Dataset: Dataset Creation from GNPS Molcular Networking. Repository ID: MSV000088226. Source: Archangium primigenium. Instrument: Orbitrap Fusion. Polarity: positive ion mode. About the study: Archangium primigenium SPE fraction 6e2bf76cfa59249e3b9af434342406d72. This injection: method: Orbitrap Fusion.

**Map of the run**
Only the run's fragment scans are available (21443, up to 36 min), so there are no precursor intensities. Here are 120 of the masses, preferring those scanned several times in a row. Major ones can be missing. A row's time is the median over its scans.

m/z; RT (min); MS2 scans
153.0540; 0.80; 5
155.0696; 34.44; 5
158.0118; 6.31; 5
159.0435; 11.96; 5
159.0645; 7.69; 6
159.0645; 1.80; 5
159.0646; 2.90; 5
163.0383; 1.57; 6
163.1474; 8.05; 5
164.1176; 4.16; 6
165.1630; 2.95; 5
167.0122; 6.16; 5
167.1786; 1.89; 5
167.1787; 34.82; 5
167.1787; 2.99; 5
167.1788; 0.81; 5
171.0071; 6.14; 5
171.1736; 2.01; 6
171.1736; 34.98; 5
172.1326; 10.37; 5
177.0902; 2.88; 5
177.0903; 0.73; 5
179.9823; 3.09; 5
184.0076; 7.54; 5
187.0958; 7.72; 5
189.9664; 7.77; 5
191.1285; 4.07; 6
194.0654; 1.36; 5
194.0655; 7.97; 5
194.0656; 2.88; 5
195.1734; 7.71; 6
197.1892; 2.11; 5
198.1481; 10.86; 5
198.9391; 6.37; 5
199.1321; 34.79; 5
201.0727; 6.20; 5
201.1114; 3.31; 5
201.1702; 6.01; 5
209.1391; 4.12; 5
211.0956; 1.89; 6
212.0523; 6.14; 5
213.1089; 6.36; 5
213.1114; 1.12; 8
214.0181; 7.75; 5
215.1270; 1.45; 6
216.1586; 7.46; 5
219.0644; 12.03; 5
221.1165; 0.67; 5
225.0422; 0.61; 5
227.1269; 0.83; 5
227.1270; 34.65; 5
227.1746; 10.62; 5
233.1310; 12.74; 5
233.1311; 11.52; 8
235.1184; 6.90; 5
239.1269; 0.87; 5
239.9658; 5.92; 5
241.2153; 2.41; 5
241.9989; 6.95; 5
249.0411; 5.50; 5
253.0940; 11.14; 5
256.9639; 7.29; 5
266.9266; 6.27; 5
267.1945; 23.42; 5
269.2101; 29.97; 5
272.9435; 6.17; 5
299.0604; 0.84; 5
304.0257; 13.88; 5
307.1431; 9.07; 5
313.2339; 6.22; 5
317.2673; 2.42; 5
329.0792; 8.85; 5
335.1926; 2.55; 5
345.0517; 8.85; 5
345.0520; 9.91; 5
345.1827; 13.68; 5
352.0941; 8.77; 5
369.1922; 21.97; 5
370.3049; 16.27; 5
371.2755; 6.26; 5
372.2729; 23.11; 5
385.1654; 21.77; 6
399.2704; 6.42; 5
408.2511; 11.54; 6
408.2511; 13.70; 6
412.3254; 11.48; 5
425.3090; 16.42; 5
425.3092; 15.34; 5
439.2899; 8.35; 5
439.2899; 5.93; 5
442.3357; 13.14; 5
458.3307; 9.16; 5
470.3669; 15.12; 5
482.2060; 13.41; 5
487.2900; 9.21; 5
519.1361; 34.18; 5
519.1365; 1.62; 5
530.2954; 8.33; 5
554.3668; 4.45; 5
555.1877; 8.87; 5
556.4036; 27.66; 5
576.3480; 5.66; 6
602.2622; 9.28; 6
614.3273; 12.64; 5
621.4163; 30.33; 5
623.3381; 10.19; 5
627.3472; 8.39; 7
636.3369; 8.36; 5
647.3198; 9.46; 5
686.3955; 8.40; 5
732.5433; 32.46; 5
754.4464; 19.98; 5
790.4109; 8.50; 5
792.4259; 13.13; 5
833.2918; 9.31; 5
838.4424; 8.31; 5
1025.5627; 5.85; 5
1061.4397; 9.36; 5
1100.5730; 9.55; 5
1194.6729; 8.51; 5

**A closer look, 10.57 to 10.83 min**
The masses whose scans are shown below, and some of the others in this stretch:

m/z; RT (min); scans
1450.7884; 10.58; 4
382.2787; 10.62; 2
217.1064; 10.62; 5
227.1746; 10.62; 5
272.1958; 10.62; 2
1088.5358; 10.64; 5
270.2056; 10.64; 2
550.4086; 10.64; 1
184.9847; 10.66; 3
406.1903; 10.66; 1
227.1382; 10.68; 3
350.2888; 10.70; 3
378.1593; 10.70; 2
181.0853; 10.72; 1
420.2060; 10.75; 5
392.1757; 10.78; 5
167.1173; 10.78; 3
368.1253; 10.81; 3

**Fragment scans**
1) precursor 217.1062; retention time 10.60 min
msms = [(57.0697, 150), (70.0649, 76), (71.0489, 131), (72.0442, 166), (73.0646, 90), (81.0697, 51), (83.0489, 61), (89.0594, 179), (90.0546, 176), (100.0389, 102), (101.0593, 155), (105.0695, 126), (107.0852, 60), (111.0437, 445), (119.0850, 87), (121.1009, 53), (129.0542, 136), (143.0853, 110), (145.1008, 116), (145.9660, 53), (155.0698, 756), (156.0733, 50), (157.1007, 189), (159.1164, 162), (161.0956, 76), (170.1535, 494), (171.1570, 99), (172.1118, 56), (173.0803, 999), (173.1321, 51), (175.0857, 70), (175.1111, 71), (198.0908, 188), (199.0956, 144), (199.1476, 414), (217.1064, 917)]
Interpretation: Best ion formula, uncertain: C10H17O5+. Confidence 0.57.
Peak formulas, by exact mass: 57.0697 C4H9+; 71.0489 C4H7O+; 73.0646 C4H9O+; 81.0697 C6H9+; 83.0489 C5H7O+; 89.0594 C4H9O2+; 101.0593 C5H9O2+; 105.0695 C8H9+; 107.0852 C8H11+; 111.0437 C6H7O2+; 119.0850 C9H11+; 121.1009 C9H13+ (loss of CH4O5); 129.0542 C6H9O3+ (loss of C4H8O2); 155.0698 C8H11O3+ (loss of C2H6O2); 173.0803 C8H13O4+ (loss of C2H4O); 199.0956 C10H15O4+ (loss of H2O); 217.1064 precursor

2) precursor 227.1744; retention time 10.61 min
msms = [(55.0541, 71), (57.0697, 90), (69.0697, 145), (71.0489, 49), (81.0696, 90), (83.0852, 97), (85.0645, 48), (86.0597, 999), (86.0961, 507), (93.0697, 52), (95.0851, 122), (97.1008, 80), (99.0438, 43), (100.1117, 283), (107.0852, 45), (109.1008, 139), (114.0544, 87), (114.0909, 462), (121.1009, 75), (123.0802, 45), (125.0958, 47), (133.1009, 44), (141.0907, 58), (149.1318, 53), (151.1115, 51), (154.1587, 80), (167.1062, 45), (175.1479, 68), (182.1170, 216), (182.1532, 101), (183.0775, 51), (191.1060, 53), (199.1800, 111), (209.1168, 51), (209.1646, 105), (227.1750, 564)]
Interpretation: Best ion formula, uncertain: C12H23N2O2+. Confidence 0.88.
Peak formulas, by exact mass: 55.0541 C4H7+; 57.0697 C4H9+; 69.0697 C5H9+; 71.0489 C4H7O+; 81.0696 C6H9+; 83.0852 C6H11+; 85.0645 C5H9O+; 86.0597 C4H8NO+; 86.0961 C5H12N+; 93.0697 C7H9+; 95.0851 C7H11+; 97.1008 C7H13+; 99.0438 C5H7O2+; 100.1117 C6H14N+; 107.0852 C8H11+; 109.1008 C8H13+; 114.0544 C5H8NO2+; 114.0909 C6H12NO+; 121.1009 C9H13+; 123.0802 C8H11O+; 125.0958 C8H13O+; 133.1009 C10H13+; 141.0907 C8H13O2+ (loss of C4H10N2); 149.1318 C11H17+ (loss of CH6N2O2); 151.1115 C10H15O+ (loss of C2H8N2O); 154.1587 C10H20N+ (loss of C2H3NO2); 167.1062 C10H15O2+ (loss of C2H8N2); 182.1170 C10H16NO2+ (loss of C2H7N); 182.1532 C11H20NO+ (loss of CH3NO); 199.1800 C11H23N2O+ (loss of CO); 209.1646 C12H21N2O+ (loss of H2O); 227.1750 precursor

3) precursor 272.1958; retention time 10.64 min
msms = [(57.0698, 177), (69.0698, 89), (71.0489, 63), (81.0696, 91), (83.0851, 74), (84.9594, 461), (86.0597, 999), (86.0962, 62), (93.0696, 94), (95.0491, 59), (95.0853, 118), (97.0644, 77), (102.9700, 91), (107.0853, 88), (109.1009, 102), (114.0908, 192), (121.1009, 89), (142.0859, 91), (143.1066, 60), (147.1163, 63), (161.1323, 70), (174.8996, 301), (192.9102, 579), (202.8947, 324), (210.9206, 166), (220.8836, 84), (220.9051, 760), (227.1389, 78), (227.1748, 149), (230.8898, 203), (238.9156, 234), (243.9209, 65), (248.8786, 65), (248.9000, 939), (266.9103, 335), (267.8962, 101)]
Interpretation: Mass differences fit CH3NO to 227.1748. Small ions: 143.1066 C8H15O2+, 142.0859 C7H12NO2+, 121.1009 C9H13+, 114.0908 C6H12NO+, 109.1009 C8H13+, 107.0853 C8H11+, 97.0644 C6H9O+, 95.0853 C7H11+, 95.0491 C6H7O+, 93.0696 C7H9+, 86.0962 C5H12N+, 86.0597 C4H8NO+, 83.0851 C6H11+, 81.0696 C6H9+, 71.0489 C4H7O+, 69.0698 C5H9+, 57.0698 C4H9+.

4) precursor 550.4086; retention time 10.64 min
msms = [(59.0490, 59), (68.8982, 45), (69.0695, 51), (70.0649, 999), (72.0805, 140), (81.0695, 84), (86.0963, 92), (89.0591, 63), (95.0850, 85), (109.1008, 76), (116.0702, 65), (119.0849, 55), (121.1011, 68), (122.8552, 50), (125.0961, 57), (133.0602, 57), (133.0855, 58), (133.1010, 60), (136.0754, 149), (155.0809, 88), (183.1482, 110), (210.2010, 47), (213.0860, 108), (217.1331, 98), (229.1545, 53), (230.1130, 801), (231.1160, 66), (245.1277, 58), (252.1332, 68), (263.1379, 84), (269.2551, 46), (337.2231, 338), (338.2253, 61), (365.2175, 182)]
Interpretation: Small ions: 155.0809 C7H11N2O2+, 136.0754 C8H10NO+, 133.1010 C10H13+, 133.0855 C6H13O3+, 125.0961 C8H13O+, 121.1011 C9H13+, 119.0849 C9H11+, 116.0702 C5H10NO2+, 109.1008 C8H13+, 95.0850 C7H11+, 89.0591 C4H9O2+, 86.0963 C5H12N+, 81.0695 C6H9+, 72.0805 C4H10N+, 70.0649 C4H8N+, 69.0695 C5H9+, 59.0490 C3H7O+. Possible markers: 70.0649 (proline immonium).

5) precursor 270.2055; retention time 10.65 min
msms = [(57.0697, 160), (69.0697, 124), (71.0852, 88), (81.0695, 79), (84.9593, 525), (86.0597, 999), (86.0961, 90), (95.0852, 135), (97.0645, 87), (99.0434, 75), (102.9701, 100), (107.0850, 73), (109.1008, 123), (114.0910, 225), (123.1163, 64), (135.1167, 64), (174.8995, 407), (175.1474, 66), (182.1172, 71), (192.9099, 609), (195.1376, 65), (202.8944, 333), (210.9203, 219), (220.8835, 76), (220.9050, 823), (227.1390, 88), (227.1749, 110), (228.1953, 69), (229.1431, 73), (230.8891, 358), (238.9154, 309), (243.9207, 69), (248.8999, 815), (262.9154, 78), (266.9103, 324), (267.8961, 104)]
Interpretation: Best ion formula, uncertain: C15H28NO3+. Much of the strong signal is not assigned to this ion.

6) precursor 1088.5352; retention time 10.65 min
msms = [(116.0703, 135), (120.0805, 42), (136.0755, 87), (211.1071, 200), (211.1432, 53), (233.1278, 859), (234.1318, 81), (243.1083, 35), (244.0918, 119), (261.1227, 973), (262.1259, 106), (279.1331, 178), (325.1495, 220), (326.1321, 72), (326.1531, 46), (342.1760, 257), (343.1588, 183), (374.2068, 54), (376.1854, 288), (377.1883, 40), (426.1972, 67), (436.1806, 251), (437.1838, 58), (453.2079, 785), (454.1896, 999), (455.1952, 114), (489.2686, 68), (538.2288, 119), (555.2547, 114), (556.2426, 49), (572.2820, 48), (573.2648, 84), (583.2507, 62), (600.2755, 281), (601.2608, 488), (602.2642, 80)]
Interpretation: Small ions: 136.0755 C8H10NO+, 116.0703 C5H10NO2+.

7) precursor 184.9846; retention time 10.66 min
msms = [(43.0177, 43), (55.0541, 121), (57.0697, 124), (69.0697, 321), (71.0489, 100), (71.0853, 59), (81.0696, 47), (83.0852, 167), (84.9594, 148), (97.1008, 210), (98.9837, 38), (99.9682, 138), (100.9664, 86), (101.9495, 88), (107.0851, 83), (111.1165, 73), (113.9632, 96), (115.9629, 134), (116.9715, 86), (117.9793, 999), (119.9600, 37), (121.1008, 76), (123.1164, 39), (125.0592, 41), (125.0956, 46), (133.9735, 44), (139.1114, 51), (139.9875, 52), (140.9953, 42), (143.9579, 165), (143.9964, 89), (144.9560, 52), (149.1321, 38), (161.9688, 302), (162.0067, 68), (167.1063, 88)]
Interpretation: Not annotated.

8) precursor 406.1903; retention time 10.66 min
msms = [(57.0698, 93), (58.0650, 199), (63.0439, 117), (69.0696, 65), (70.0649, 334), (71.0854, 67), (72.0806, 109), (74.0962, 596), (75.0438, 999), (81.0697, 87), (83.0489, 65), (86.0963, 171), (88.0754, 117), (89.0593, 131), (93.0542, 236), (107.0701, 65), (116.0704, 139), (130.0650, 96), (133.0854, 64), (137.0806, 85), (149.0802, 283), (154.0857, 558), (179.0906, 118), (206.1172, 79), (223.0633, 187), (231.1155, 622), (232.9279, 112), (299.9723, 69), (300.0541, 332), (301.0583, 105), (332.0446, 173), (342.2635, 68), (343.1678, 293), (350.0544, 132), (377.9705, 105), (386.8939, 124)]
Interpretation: Small ions: 154.0857 C8H12NO2+, 149.0802 C6H13O4+, 137.0806 C5H13O4+, 133.0854 C6H13O3+, 130.0650 C9H8N+, 116.0704 C5H10NO2+, 107.0701 C4H11O3+, 93.0542 C3H9O3+, 89.0593 C4H9O2+, 88.0754 C4H10NO+, 86.0963 C5H12N+, 83.0489 C5H7O+, 81.0697 C6H9+, 75.0438 C3H7O2+, 74.0962 C4H12N+, 72.0806 C4H10N+, 71.0854 C5H11+, 70.0649 C4H8N+, 69.0696 C5H9+, 63.0439 C2H7O2+, 58.0650 C3H8N+, 57.0698 C4H9+. Possible markers: 86.0963 (leucine or isoleucine immonium), 70.0649 (proline immonium).

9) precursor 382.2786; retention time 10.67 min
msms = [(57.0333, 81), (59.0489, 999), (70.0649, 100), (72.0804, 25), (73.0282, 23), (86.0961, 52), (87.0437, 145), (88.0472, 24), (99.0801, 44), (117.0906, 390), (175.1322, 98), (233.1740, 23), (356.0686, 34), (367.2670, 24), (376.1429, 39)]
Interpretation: C18H40NO7+; most likely C18H36O7 as [M+NH4]+. No structure assigned. Confidence 0.96.
Peak formulas, by exact mass: 57.0333 C3H5O+; 59.0489 C3H7O+; 87.0437 C4H7O2+; 99.0801 C6H11O+; 117.0906 C6H13O2+; 175.1322 C9H19O3+

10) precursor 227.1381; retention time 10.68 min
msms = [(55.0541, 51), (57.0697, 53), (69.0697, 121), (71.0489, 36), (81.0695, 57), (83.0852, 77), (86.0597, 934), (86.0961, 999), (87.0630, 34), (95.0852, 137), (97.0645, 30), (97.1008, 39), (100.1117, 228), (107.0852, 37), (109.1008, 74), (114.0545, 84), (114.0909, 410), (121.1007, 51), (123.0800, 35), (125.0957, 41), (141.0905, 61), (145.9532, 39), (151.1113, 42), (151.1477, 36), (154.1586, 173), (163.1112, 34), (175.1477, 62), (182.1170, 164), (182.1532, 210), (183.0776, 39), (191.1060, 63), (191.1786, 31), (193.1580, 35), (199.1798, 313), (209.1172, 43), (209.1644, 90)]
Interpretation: C11H19N2O3+; most likely C11H18N2O3 as [M+H]+. No structure assigned. Confidence 0.92.
Candidates for C11H18N2O3 [M+H]+, with the chance of each: cyclo(L-Leu-L-4-Hyp), CC(C)CC1NC(=O)C2CC(O)CN2C1=O: 0.07; CCC(C)C1NC(=O)C2CC(O)CN2C1=O: 0.06; CCC(C)C1NC(=O)C2CCC(O)N2C1=O: 0.04; something else: 0.83
Peak formulas, by exact mass: 55.0541 C4H7+; 57.0697 C4H9+; 69.0697 C5H9+; 81.0695 C6H9+; 83.0852 C6H11+; 86.0597 C4H8NO+; 86.0961 C5H12N+; 95.0852 C7H11+; 100.1117 C6H14N+; 109.1008 C8H13+; 114.0545 C5H8NO2+; 114.0909 C6H12NO+; 121.1007 C9H13+; 125.0957 C8H13O+; 141.0905 C8H13O2+ (loss of C3H6N2O); 151.1113 C10H15O+ (loss of CH4N2O2); 182.1170 C10H16NO2+ (loss of CH3NO)

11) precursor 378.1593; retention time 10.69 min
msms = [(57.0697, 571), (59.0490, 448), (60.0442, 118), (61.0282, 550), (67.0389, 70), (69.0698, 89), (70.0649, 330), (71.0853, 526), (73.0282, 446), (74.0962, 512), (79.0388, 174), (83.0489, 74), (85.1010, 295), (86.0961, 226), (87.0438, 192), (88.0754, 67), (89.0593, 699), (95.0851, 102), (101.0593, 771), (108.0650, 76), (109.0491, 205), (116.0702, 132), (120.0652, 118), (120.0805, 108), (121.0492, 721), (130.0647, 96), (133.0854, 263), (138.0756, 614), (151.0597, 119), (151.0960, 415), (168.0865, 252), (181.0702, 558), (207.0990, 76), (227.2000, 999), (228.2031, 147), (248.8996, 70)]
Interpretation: Small ions: 151.0960 C6H15O4+, 151.0597 C5H11O5+, 133.0854 C6H13O3+, 130.0647 C9H8N+, 121.0492 C4H9O4+, 120.0805 C8H10N+, 120.0652 C4H10NO3+, 116.0702 C5H10NO2+, 109.0491 C3H9O4+, 108.0650 C3H10NO3+, 101.0593 C5H9O2+, 95.0851 C7H11+, 89.0593 C4H9O2+, 88.0754 C4H10NO+, 87.0438 C4H7O2+, 86.0961 C5H12N+, 85.1010 C6H13+, 83.0489 C5H7O+, 79.0388 C2H7O3+, 74.0962 C4H12N+, 73.0282 C3H5O2+, 71.0853 C5H11+, 70.0649 C4H8N+, 69.0698 C5H9+, 61.0282 C2H5O2+, 60.0442 C2H6NO+, 59.0490 C3H7O+, 57.0697 C4H9+. Possible markers: 133.0854 (polyethylene glycol unit), 89.0593 (polyethylene glycol unit), 86.0961 (leucine or isoleucine immonium).

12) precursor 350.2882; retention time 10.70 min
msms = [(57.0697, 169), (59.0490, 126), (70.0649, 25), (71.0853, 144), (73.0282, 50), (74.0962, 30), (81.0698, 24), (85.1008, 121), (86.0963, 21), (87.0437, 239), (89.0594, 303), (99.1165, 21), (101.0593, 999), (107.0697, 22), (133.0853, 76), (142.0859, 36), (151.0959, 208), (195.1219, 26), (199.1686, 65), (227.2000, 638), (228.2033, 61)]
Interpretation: C18H40NO5+; most likely C18H36O5 as [M+NH4]+. No structure assigned. Confidence 0.91.
Candidates for C18H36O5 [M+NH4]+, with the chance of each: 2-[2-(2-hydroxyethoxy)ethoxy]ethyl dodecanoate, CCCCCCCCCCCC(=O)OCCOCCOCCO: 0.23; something else: 0.77
Peak formulas, by exact mass: 57.0697 C4H9+; 59.0490 C3H7O+; 71.0853 C5H11+; 73.0282 C3H5O2+; 85.1008 C6H13+; 87.0437 C4H7O2+; 101.0593 C5H9O2+; 151.0959 C6H15O4+

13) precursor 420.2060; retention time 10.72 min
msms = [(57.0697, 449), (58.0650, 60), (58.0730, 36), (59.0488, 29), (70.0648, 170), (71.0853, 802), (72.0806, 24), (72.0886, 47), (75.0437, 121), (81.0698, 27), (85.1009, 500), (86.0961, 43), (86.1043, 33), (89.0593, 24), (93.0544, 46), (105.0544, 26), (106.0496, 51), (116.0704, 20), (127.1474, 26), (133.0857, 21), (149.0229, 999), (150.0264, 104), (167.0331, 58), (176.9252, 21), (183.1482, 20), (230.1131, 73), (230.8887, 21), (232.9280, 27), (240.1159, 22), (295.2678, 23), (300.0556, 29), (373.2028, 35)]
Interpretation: Small ions: 106.0496 C3H8NO3+, 85.1009 C6H13+, 75.0437 C3H7O2+, 71.0853 C5H11+, 70.0648 C4H8N+, 58.0650 C3H8N+, 57.0697 C4H9+. Possible markers: 70.0648 (proline immonium).

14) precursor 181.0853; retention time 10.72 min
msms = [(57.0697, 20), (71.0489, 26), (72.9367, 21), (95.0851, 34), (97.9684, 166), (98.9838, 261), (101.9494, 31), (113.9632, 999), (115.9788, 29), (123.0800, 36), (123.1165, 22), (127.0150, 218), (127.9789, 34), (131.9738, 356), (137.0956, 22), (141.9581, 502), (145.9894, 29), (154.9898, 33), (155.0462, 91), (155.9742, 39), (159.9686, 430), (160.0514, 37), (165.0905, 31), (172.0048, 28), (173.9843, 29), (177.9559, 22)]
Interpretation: Best ion formula, uncertain: C10H13O3+. This spectrum alone may not be enough to confirm it. Much of the strong signal is not assigned to this ion.

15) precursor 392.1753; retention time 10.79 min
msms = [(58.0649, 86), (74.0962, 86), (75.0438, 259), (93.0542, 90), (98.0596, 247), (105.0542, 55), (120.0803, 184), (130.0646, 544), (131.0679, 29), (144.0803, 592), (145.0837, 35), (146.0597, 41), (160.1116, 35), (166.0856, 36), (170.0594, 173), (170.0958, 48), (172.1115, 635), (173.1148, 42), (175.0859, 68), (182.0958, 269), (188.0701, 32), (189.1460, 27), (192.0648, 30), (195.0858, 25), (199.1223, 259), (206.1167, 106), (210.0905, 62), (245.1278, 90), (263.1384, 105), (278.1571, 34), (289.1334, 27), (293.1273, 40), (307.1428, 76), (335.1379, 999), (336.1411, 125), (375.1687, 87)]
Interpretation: Small ions: 172.1115 C12H14N+, 144.0803 C10H10N+, 130.0646 C9H8N+, 120.0803 C8H10N+, 105.0542 C4H9O3+, 98.0596 C5H8NO+, 93.0542 C3H9O3+, 75.0438 C3H7O2+, 74.0962 C4H12N+, 58.0649 C3H8N+. Possible markers: 130.0646 (indole methylene), 120.0803 (phenylalanine immonium).

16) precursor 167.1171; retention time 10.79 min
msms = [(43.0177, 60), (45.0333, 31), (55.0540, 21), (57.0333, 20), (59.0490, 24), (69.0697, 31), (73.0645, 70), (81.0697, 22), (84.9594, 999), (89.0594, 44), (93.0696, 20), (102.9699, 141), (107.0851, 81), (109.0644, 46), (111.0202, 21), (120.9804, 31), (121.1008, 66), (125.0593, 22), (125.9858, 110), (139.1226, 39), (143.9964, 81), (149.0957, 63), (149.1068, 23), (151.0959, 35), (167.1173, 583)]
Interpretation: Best ion formula, uncertain: C9H15N2O+. Much of the strong signal is not assigned to this ion.

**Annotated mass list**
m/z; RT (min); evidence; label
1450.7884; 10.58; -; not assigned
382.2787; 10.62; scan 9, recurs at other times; probably C18H36O7 [M+NH4]+ (perhaps background, or a peak's tail)
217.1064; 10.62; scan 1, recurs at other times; tentatively C10H17O5+ (perhaps background, or a peak's tail)
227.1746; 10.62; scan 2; tentatively C12H23N2O2+
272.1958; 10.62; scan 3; not assigned
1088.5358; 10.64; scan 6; not assigned
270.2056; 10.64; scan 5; tentatively C15H28NO3+ (the spectrum may be mixed)
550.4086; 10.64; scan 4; not assigned
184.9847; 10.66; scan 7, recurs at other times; not assigned (perhaps background, or a peak's tail)
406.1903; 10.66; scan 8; not assigned
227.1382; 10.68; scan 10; probably C11H18N2O3 [M+H]+
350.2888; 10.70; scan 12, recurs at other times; probably C18H36O5 [M+NH4]+ (perhaps background, or a peak's tail)
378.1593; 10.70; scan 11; not assigned
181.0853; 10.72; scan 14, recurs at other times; tentatively C10H13O3+ (the spectrum may be mixed) (perhaps background, or a peak's tail)
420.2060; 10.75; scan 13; not assigned
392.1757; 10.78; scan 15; not assigned
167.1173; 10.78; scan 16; tentatively C9H15N2O+ (the spectrum may be mixed)
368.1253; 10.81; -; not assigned